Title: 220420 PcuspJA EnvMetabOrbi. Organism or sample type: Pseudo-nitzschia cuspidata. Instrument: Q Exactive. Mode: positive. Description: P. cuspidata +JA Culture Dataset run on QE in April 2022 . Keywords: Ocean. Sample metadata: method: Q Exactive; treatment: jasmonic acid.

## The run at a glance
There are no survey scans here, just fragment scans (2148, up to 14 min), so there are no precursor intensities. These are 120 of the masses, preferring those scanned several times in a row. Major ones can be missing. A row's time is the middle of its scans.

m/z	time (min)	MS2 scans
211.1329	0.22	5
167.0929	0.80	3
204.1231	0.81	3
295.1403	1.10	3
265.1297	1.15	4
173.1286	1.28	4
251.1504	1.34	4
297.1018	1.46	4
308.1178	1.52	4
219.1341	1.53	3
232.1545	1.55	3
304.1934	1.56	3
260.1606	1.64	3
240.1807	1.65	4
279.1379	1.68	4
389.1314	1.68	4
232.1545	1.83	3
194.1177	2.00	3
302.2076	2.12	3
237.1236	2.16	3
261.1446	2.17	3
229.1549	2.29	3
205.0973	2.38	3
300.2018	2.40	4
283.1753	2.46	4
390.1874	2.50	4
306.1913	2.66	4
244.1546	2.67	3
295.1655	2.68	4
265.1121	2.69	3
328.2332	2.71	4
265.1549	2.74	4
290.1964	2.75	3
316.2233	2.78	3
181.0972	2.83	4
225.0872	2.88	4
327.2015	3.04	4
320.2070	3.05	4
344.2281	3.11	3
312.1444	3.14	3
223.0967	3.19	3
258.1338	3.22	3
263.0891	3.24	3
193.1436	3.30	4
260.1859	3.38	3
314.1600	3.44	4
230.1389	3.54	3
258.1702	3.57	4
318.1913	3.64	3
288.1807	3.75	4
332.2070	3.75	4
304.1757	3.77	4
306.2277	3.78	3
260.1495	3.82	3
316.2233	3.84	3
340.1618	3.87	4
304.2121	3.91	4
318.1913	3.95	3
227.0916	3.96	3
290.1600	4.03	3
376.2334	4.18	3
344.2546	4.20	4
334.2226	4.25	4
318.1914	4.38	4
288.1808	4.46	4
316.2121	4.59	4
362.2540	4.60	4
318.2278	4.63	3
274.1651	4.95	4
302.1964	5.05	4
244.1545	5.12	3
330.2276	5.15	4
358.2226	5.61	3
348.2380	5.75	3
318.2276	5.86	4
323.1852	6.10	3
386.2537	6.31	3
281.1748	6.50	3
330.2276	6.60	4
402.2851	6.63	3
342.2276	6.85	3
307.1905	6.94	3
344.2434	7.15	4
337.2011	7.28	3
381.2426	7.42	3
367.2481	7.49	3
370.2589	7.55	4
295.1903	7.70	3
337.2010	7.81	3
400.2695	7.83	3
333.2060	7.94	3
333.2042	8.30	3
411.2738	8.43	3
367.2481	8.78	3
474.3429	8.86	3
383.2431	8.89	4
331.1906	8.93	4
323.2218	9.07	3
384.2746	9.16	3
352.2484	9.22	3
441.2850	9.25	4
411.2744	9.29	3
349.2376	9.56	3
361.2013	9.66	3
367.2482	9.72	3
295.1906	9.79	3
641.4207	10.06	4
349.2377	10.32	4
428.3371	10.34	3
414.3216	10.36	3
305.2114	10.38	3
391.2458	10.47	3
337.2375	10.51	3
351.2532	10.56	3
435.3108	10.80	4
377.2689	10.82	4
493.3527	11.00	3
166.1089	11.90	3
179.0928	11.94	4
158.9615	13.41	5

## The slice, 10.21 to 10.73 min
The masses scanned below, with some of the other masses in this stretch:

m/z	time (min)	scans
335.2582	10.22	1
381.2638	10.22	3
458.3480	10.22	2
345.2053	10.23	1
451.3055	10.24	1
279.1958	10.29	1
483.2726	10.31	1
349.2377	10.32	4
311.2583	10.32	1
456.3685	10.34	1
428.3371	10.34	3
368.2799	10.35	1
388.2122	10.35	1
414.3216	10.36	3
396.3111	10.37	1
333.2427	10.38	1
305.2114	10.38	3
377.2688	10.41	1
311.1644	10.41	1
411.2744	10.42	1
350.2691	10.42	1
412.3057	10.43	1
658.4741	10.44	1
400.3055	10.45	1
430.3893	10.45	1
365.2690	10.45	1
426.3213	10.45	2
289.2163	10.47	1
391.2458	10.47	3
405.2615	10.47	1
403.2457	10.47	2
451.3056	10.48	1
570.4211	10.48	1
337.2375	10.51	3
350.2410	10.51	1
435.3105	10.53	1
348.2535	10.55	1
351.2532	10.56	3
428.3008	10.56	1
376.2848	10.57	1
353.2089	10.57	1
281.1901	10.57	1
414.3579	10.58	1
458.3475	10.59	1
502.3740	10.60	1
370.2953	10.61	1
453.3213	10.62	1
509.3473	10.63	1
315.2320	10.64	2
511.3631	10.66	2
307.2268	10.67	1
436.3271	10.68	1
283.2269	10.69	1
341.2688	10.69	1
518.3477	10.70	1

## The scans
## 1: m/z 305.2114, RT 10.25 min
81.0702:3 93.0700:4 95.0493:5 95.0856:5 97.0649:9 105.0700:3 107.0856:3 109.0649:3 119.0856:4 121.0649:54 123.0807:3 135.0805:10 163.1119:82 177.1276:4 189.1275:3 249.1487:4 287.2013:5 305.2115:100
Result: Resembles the [M+H-H2O]+ spectrum of FA 18:3;O (m/z 277.2162); the precursor differs by +CO. Ion formula C19H29O3+. The formula is firmer than the structure.
Fragment ions:
  305.2115 = precursor
  287.2013 = C19H27O2+ loss of H2O
  249.1487 = C15H21O3+ loss of C4H8
  189.1275 = C13H17O+
  177.1276 = C12H17O+
  163.1119 = C11H15O+
  135.0805 = C9H11O+
  121.0649 = C8H9O+
  119.0856 = C9H11+
  109.0649 = C7H9O+
  107.0856 = C8H11+
  105.0700 = C8H9+
  97.0649 = C6H9O+
  95.0856 = C7H11+
  95.0493 = C6H7O+
  93.0700 = C7H9+
  81.0702 = C6H9+

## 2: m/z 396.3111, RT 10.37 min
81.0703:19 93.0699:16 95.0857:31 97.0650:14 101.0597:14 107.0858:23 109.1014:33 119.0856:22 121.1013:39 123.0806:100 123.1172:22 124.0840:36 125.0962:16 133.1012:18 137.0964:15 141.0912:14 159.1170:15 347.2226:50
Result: Ion C23H42NO4+, likely [M+NH4]+ of C23H38O4; structure open.
Fragment ions:
  159.1170 = C12H15+
  141.0912 = C8H13O2+
  125.0962 = C8H13O+
  123.1172 = C9H15+
  119.0856 = C9H11+
  109.1014 = C8H13+
  107.0858 = C8H11+
  101.0597 = C5H9O2+
  97.0650 = C6H9O+
  95.0857 = C7H11+
  93.0699 = C7H9+
  81.0703 = C6H9+

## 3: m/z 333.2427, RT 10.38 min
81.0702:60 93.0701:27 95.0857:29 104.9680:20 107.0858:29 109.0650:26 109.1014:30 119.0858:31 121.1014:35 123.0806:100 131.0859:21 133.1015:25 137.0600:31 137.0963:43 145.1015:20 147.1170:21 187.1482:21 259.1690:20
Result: The ion is C21H33O3+.
Fragment ions:
  259.1690 = C17H23O2+ loss of C4H10O
  187.1482 = C14H19+
  147.1170 = C11H15+
  145.1015 = C11H13+
  137.0600 = C8H9O2+
  131.0859 = C10H11+
  119.0858 = C9H11+
  109.1014 = C8H13+
  109.0650 = C7H9O+
  107.0858 = C8H11+
  95.0857 = C7H11+
  93.0701 = C7H9+
  81.0702 = C6H9+

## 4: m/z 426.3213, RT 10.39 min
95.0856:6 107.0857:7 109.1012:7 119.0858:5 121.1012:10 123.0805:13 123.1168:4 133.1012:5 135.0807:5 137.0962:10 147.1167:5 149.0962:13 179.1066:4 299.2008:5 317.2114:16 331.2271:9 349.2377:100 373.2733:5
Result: Best ion formula, uncertain: C24H44NO5+. Another ion of the same compound would help confirm this.
Fragment ions:
  373.2733 = C24H37O3+ loss of 2 H2O + NH3
  349.2377 = C21H33O4+
  331.2271 = C21H31O3+
  179.1066 = C11H15O2+
  149.0962 = C10H13O+
  147.1167 = C11H15+
  135.0807 = C9H11O+
  123.1168 = C9H15+
  119.0858 = C9H11+
  109.1012 = C8H13+
  107.0857 = C8H11+
  95.0856 = C7H11+

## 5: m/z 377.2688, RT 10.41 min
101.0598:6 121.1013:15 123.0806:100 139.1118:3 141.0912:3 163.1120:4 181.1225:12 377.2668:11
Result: The ion is C23H37O4+.
Fragment ions:
  377.2668 = precursor
  181.1225 = C11H17O2+
  163.1120 = C11H15O+
  101.0598 = C5H9O2+

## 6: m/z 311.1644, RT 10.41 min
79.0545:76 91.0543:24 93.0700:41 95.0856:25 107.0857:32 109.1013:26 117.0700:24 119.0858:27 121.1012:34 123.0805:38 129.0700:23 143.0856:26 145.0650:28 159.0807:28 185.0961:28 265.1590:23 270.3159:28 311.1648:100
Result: The ion is C20H23O3+.
Fragment ions:
  311.1648 = precursor
  265.1590 = C19H21O+ loss of CH2O2
  185.0961 = C13H13O+
  159.0807 = C11H11O+
  145.0650 = C10H9O+
  143.0856 = C11H11+
  129.0700 = C10H9+
  119.0858 = C9H11+
  117.0700 = C9H9+
  109.1013 = C8H13+
  107.0857 = C8H11+
  95.0856 = C7H11+
  93.0700 = C7H9+
  91.0543 = C7H7+
  79.0545 = C6H7+

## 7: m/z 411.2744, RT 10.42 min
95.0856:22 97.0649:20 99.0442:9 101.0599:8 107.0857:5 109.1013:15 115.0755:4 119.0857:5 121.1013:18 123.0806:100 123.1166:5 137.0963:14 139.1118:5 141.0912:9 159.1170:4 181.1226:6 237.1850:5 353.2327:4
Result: Best ion formula, uncertain: C23H39O6+.
Fragment ions:
  237.1850 = C15H25O2+
  181.1226 = C11H17O2+
  159.1170 = C12H15+
  141.0912 = C8H13O2+
  139.1118 = C9H15O+
  123.1166 = C9H15+
  119.0857 = C9H11+
  115.0755 = C6H11O2+
  109.1013 = C8H13+
  107.0857 = C8H11+
  101.0599 = C5H9O2+
  99.0442 = C5H7O2+
  97.0649 = C6H9O+
  95.0856 = C7H11+

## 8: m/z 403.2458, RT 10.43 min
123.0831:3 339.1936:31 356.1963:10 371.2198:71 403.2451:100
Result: Ion C22H36NaO5+, likely [M+Na]+ of C22H36O5; structure open.
Chance of each structure for C22H36O5 [M+Na]+:
  0.08 COC1OC2(OC)CC(O)C(C)C2C2C(C(C)=CCC=C(C)C)CC(O)C12
  0.05 CCCCCC(C=CC1C(OC)CC(=O)C1CC=CCCCC(=O)O)OC
  0.87 none of these
Fragment ions:
  403.2451 = precursor
  371.2198 = C21H32NaO4+ loss of CH4O

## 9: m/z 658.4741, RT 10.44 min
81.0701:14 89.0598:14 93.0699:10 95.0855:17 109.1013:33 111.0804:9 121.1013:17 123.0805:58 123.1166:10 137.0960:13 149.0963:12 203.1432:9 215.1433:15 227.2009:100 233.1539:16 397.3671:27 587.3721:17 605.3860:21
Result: Small ions: 149.0963 C10H13O+, 123.1166 C9H15+, 111.0804 C7H11O+, 109.1013 C8H13+, 95.0855 C7H11+, 93.0699 C7H9+, 89.0598 C4H9O2+, 81.0701 C6H9+. Formula candidates: C32H68NO12+ 0.33. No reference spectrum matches.

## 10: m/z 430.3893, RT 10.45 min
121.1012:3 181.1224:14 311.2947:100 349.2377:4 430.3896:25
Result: The ion is C25H52NO4+.
Chance of each structure for C25H52NO4 [M]+:
  0.36 bis(2-hydroxyethyl)-methyl-(2-octadecanoyloxyethyl)azanium, CCCCCCCCCCCCCCCCCC(=O)OCC[N+](C)(CCO)CCO
  0.64 none of these
Fragment ions:
  430.3896 = precursor
  311.2947 = C20H39O2+
  181.1224 = C11H17O2+

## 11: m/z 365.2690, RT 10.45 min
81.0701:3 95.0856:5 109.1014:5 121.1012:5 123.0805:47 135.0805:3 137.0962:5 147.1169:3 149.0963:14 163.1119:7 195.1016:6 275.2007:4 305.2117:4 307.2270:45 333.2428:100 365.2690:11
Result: The ion is C22H37O4+.
Fragment ions:
  365.2690 = precursor
  333.2428 = C21H33O3+ loss of CH4O
  307.2270 = C19H31O3+ loss of C3H6O
  305.2117 = C19H29O3+ loss of C3H8O
  195.1016 = C11H15O3+
  163.1119 = C11H15O+
  149.0963 = C10H13O+
  109.1014 = C8H13+
  95.0856 = C7H11+

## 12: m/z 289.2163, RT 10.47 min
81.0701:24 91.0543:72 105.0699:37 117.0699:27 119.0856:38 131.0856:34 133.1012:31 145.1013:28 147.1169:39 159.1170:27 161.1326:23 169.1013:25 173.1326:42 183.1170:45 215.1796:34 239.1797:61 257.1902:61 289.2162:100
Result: The ion is C19H29O2+.
Fragment ions:
  289.2162 = precursor
  257.1902 = C18H25O+ loss of CH4O
  239.1797 = C18H23+
  215.1796 = C16H23+ loss of C3H6O2
  173.1326 = C13H17+
  161.1326 = C12H17+
  159.1170 = C12H15+
  147.1169 = C11H15+
  145.1013 = C11H13+
  131.0856 = C10H11+
  119.0856 = C9H11+
  117.0699 = C9H9+
  105.0699 = C8H9+
  91.0543 = C7H7+
  81.0701 = C6H9+

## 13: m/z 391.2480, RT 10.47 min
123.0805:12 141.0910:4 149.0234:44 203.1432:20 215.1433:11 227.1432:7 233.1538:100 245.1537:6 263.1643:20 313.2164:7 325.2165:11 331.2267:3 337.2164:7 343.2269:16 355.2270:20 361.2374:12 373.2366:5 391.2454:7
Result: The ion is C23H35O5+.
Fragment ions:
  391.2454 = precursor
  361.2374 = C22H33O4+ loss of CH2O
  355.2270 = C23H31O3+ loss of 2 H2O
  343.2269 = C22H31O3+ loss of CH4O2
  337.2164 = C23H29O2+ loss of 3 H2O
  325.2165 = C22H29O2+
  313.2164 = C21H29O2+ loss of C2H6O3
  263.1643 = C16H23O3+
  245.1537 = C16H21O2+
  233.1538 = C15H21O2+
  227.1432 = C16H19O+
  215.1433 = C15H19O+
  203.1432 = C14H19O+
  149.0234 = C8H5O3+

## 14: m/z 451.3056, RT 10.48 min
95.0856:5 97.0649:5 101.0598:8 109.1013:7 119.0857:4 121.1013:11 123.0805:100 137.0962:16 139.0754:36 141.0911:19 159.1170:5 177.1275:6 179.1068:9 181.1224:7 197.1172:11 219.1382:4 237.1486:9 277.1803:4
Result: Best ion formula, uncertain: C26H43O6+.
Fragment ions:
  277.1803 = C17H25O3+
  237.1486 = C14H21O3+
  219.1382 = C14H19O2+
  197.1172 = C11H17O3+
  181.1224 = C11H17O2+
  179.1068 = C11H15O2+
  177.1275 = C12H17O+
  159.1170 = C12H15+
  141.0911 = C8H13O2+
  139.0754 = C8H11O2+
  109.1013 = C8H13+
  101.0598 = C5H9O2+
  97.0649 = C6H9O+
  95.0856 = C7H11+

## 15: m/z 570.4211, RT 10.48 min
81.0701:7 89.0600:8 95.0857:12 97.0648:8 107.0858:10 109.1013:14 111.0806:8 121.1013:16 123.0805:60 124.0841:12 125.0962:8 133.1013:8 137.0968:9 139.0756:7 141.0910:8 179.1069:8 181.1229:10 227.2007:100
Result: Ion C28H60NO10+, likely [M+NH4]+ of C28H56O10; structure open.
Chance of each structure for C28H56O10 [M+NH4]+:
  0.38 CCCCCCCCCCCC(=O)OCCOCCOCCOCCOCCOCCOCCOCCO
  0.62 none of these
Fragment ions:
  227.2007 = C14H27O2+
  181.1229 = C11H17O2+
  179.1069 = C11H15O2+
  141.0910 = C8H13O2+
  139.0756 = C8H11O2+
  125.0962 = C8H13O+
  111.0806 = C7H11O+
  109.1013 = C8H13+
  107.0858 = C8H11+
  97.0648 = C6H9O+
  95.0857 = C7H11+
  89.0600 = C4H9O2+
  81.0701 = C6H9+

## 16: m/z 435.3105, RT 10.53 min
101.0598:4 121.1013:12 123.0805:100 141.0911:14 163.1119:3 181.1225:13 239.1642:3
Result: Best ion formula, uncertain: C26H43O5+.
Fragment ions:
  181.1225 = C11H17O2+
  141.0911 = C8H13O2+
  101.0598 = C5H9O2+

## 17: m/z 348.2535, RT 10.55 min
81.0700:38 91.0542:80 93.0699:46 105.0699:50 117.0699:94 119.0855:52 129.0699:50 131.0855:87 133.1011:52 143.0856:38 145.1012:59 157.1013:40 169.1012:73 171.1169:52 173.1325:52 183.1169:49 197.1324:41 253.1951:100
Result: The ion is C21H34NO3+.
Fragment ions:
  253.1951 = C19H25+
  183.1169 = C14H15+
  173.1325 = C13H17+
  171.1169 = C13H15+
  169.1012 = C13H13+
  157.1013 = C12H13+
  145.1012 = C11H13+
  143.0856 = C11H11+
  131.0855 = C10H11+
  129.0699 = C10H9+
  119.0855 = C9H11+
  117.0699 = C9H9+
  105.0699 = C8H9+
  93.0699 = C7H9+
  91.0542 = C7H7+
  81.0700 = C6H9+

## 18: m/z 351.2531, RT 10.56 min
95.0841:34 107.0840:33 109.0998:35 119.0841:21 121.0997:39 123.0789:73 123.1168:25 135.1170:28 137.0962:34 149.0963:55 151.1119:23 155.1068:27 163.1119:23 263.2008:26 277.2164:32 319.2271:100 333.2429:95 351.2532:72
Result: Ion C21H35O4+, likely [M+H]+ of C21H34O4; structure open.
Fragment ions:
  351.2532 = precursor
  333.2429 = C21H33O3+ loss of H2O
  319.2271 = C20H31O3+ loss of CH4O
  277.2164 = C18H29O2+ loss of C3H6O2
  263.2008 = C17H27O2+ loss of C4H8O2
  163.1119 = C11H15O+
  155.1068 = C9H15O2+
  151.1119 = C10H15O+
  149.0963 = C10H13O+
  135.1170 = C10H15+
  123.1168 = C9H15+

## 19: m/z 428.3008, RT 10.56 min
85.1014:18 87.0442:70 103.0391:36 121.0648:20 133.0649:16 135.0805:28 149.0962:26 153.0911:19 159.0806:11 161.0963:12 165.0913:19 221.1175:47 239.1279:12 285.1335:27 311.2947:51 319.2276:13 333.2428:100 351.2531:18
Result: The ion is C23H42NO6+.
Fragment ions:
  351.2531 = C21H35O4+ loss of C2H7NO2
  333.2428 = C21H33O3+
  319.2276 = C20H31O3+
  311.2947 = C20H39O2+
  285.1335 = C14H21O6+
  239.1279 = C13H19O4+
  221.1175 = C13H17O3+
  165.0913 = C10H13O2+
  161.0963 = C11H13O+
  159.0806 = C11H11O+
  153.0911 = C9H13O2+
  149.0962 = C10H13O+
  135.0805 = C9H11O+
  133.0649 = C9H9O+
  121.0648 = C8H9O+
  103.0391 = C4H7O3+
  87.0442 = C4H7O2+
  85.1014 = C6H13+

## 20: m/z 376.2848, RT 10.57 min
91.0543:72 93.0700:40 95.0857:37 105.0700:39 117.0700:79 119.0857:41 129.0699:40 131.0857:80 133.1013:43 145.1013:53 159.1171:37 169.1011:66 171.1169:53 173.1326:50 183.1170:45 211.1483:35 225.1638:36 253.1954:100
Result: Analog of FA 20:5 amide of valine; mass difference -26.0157, -C2H2. Ion C23H38NO3+, neutral C23H37NO3. The link is tentative.
Fragment ions:
  183.1170 = C14H15+
  173.1326 = C13H17+
  171.1169 = C13H15+
  169.1011 = C13H13+
  159.1171 = C12H15+
  145.1013 = C11H13+
  131.0857 = C10H11+
  129.0699 = C10H9+
  119.0857 = C9H11+
  117.0700 = C9H9+
  105.0700 = C8H9+
  95.0857 = C7H11+
  93.0700 = C7H9+
  91.0543 = C7H7+

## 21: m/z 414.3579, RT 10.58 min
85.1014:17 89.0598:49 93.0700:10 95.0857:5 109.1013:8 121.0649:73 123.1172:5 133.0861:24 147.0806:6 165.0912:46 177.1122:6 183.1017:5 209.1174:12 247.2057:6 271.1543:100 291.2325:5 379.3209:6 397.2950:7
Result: Small ions: 165.0912 C10H13O2+, 121.0649 C8H9O+, 109.1013 C8H13+, 93.0700 C7H9+, 89.0598 C4H9O2+, 85.1014 C6H13+. Possible markers: 89.0598 (polyethylene glycol unit). No confident formula. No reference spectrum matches.

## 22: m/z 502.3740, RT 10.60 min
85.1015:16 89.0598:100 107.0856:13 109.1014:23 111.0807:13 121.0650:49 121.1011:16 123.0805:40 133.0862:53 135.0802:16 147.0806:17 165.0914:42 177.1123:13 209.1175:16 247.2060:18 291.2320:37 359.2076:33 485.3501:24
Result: The ion is C27H52NO7+. Likely class: Benzene and substituted derivatives.
Fragment ions:
  359.2076 = C18H31O7+
  247.2060 = C17H27O+
  209.1175 = C12H17O3+
  165.0914 = C10H13O2+
  147.0806 = C10H11O+
  135.0802 = C9H11O+
  121.0650 = C8H9O+
  111.0807 = C7H11O+
  109.1014 = C8H13+
  107.0856 = C8H11+
  85.1015 = C6H13+

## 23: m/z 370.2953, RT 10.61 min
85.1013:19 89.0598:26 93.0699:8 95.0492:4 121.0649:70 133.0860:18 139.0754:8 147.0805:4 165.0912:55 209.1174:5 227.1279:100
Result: Ion C21H40NO4+, likely [M+NH4]+ of C21H36O4; structure open. Likely class: Phenol ethers.
Chance of each structure for C21H36O4 [M+NH4]+:
  0.29 CCCCCCC(C)(C)c1ccc(OCCOCCOCCO)cc1
  0.71 none of these
Fragment ions:
  227.1279 = C12H19O4+
  165.0912 = C10H13O2+
  139.0754 = C8H11O2+
  121.0649 = C8H9O+
  93.0699 = C7H9+
  85.1013 = C6H13+

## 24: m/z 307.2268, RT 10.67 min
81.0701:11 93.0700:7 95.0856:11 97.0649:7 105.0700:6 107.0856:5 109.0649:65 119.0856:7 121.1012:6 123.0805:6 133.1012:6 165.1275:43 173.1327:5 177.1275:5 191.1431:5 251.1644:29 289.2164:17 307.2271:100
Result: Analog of FA 18:3; mass difference +27.9949, +CO. Ion C19H31O3+, neutral C19H30O3. The link is tentative.
Fragment ions:
  307.2271 = precursor
  289.2164 = C19H29O2+ loss of H2O
  251.1644 = C15H23O3+ loss of C4H8
  191.1431 = C13H19O+
  177.1275 = C12H17O+
  173.1327 = C13H17+
  165.1275 = C11H17O+
  119.0856 = C9H11+
  109.0649 = C7H9O+
  107.0856 = C8H11+
  105.0700 = C8H9+
  97.0649 = C6H9O+
  95.0856 = C7H11+
  93.0700 = C7H9+
  81.0701 = C6H9+

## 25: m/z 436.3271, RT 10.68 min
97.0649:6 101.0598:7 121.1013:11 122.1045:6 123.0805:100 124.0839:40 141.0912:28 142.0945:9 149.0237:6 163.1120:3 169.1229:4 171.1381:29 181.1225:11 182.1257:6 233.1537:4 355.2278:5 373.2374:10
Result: Small ions: 171.1381 C10H19O2+, 141.0912 C8H13O2+, 101.0598 C5H9O2+, 97.0649 C6H9O+. No confident formula. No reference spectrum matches.

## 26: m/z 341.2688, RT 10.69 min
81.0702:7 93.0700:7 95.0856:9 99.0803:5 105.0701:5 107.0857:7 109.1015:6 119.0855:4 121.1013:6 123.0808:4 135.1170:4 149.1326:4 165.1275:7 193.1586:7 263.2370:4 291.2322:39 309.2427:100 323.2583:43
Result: Ion C20H37O4+, likely [M+H]+ of C20H36O4; structure open.
Fragment ions:
  323.2583 = C20H35O3+ loss of H2O
  309.2427 = C19H33O3+ loss of CH4O
  291.2322 = C19H31O2+
  193.1586 = C13H21O+
  165.1275 = C11H17O+
  149.1326 = C11H17+
  135.1170 = C10H15+
  109.1015 = C8H13+
  107.0857 = C8H11+
  105.0701 = C8H9+
  99.0803 = C6H11O+
  95.0856 = C7H11+
  93.0700 = C7H9+
  81.0702 = C6H9+

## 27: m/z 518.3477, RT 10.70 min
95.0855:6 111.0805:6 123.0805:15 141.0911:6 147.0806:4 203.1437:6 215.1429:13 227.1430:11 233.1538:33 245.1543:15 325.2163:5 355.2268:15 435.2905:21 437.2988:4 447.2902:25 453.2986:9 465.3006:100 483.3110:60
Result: Best ion formula, uncertain: C30H48NO6+.
Fragment ions:
  483.3110 = C30H43O5+ loss of H2O + NH3
  465.3006 = C30H41O4+ loss of 2 H2O + NH3
  447.2902 = C30H39O3+
  435.2905 = C29H39O3+
  355.2268 = C23H31O3+
  325.2163 = C22H29O2+
  245.1543 = C16H21O2+
  233.1538 = C15H21O2+
  227.1430 = C16H19O+
  215.1429 = C15H19O+
  203.1437 = C14H19O+
  147.0806 = C10H11O+
  141.0911 = C8H13O2+
  111.0805 = C7H11O+
  95.0855 = C7H11+

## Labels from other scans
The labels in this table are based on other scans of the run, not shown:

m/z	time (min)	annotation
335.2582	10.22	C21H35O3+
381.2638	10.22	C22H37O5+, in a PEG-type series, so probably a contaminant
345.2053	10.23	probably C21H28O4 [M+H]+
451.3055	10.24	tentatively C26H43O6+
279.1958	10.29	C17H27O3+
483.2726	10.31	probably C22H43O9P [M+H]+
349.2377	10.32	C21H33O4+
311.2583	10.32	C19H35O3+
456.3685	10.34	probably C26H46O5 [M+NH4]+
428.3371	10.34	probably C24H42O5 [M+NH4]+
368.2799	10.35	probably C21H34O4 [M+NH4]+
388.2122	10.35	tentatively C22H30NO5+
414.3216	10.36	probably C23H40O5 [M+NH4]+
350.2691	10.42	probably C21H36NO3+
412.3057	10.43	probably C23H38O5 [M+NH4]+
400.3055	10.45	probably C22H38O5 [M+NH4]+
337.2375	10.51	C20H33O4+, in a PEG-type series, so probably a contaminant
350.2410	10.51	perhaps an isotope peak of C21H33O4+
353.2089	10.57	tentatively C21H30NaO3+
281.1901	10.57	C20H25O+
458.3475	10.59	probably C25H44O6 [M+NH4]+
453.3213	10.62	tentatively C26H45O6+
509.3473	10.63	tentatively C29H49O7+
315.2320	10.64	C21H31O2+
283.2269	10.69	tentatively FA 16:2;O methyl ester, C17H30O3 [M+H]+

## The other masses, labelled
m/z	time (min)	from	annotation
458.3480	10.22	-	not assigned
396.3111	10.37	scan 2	probably C23H38O4 [M+NH4]+
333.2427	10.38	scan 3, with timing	probably [M+H-H2O]+ of the molecule that gives 368.2799 (C21H34O4)
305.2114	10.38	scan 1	C19H29O3+
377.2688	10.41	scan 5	C23H37O4+
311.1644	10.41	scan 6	C20H23O3+
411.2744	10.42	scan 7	tentatively C23H39O6+
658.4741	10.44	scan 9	not assigned
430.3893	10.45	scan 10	C25H52NO4+
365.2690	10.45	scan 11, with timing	probably [M+H-H2O]+ of the molecule that gives 400.3055 (C22H38O5)
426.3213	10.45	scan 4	tentatively C24H44NO5+
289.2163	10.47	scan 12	C19H29O2+
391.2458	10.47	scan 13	C23H35O5+
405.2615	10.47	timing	probably [M+Na]+ of the molecule that gives 400.3055 (C22H38O5)
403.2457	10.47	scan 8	probably C22H36O5 [M+Na]+
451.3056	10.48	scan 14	tentatively C26H43O6+
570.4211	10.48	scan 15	probably C28H56O10 [M+NH4]+
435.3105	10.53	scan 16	tentatively C26H43O5+
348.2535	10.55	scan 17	C21H34NO3+
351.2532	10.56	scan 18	probably C21H34O4 [M+H]+
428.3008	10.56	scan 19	C23H42NO6+
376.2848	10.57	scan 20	C23H38NO3+
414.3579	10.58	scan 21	not assigned
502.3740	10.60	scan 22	C27H52NO7+
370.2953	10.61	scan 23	probably C21H36O4 [M+NH4]+
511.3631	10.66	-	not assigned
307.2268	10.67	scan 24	C19H31O3+
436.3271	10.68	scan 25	not assigned
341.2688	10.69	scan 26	probably C20H36O4 [M+H]+
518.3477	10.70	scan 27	tentatively C30H48NO6+

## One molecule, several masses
- At 10.35 min, 2 masses probably come from one molecule, C21H34O4: 368.2799 [M+NH4]+ and 333.2427 [M+H-H2O]+.
- At 10.45 min, 3 masses probably come from one molecule, C22H38O5: 400.3055 [M+NH4]+, 405.2615 [M+Na]+ and 365.2690 [M+H-H2O]+.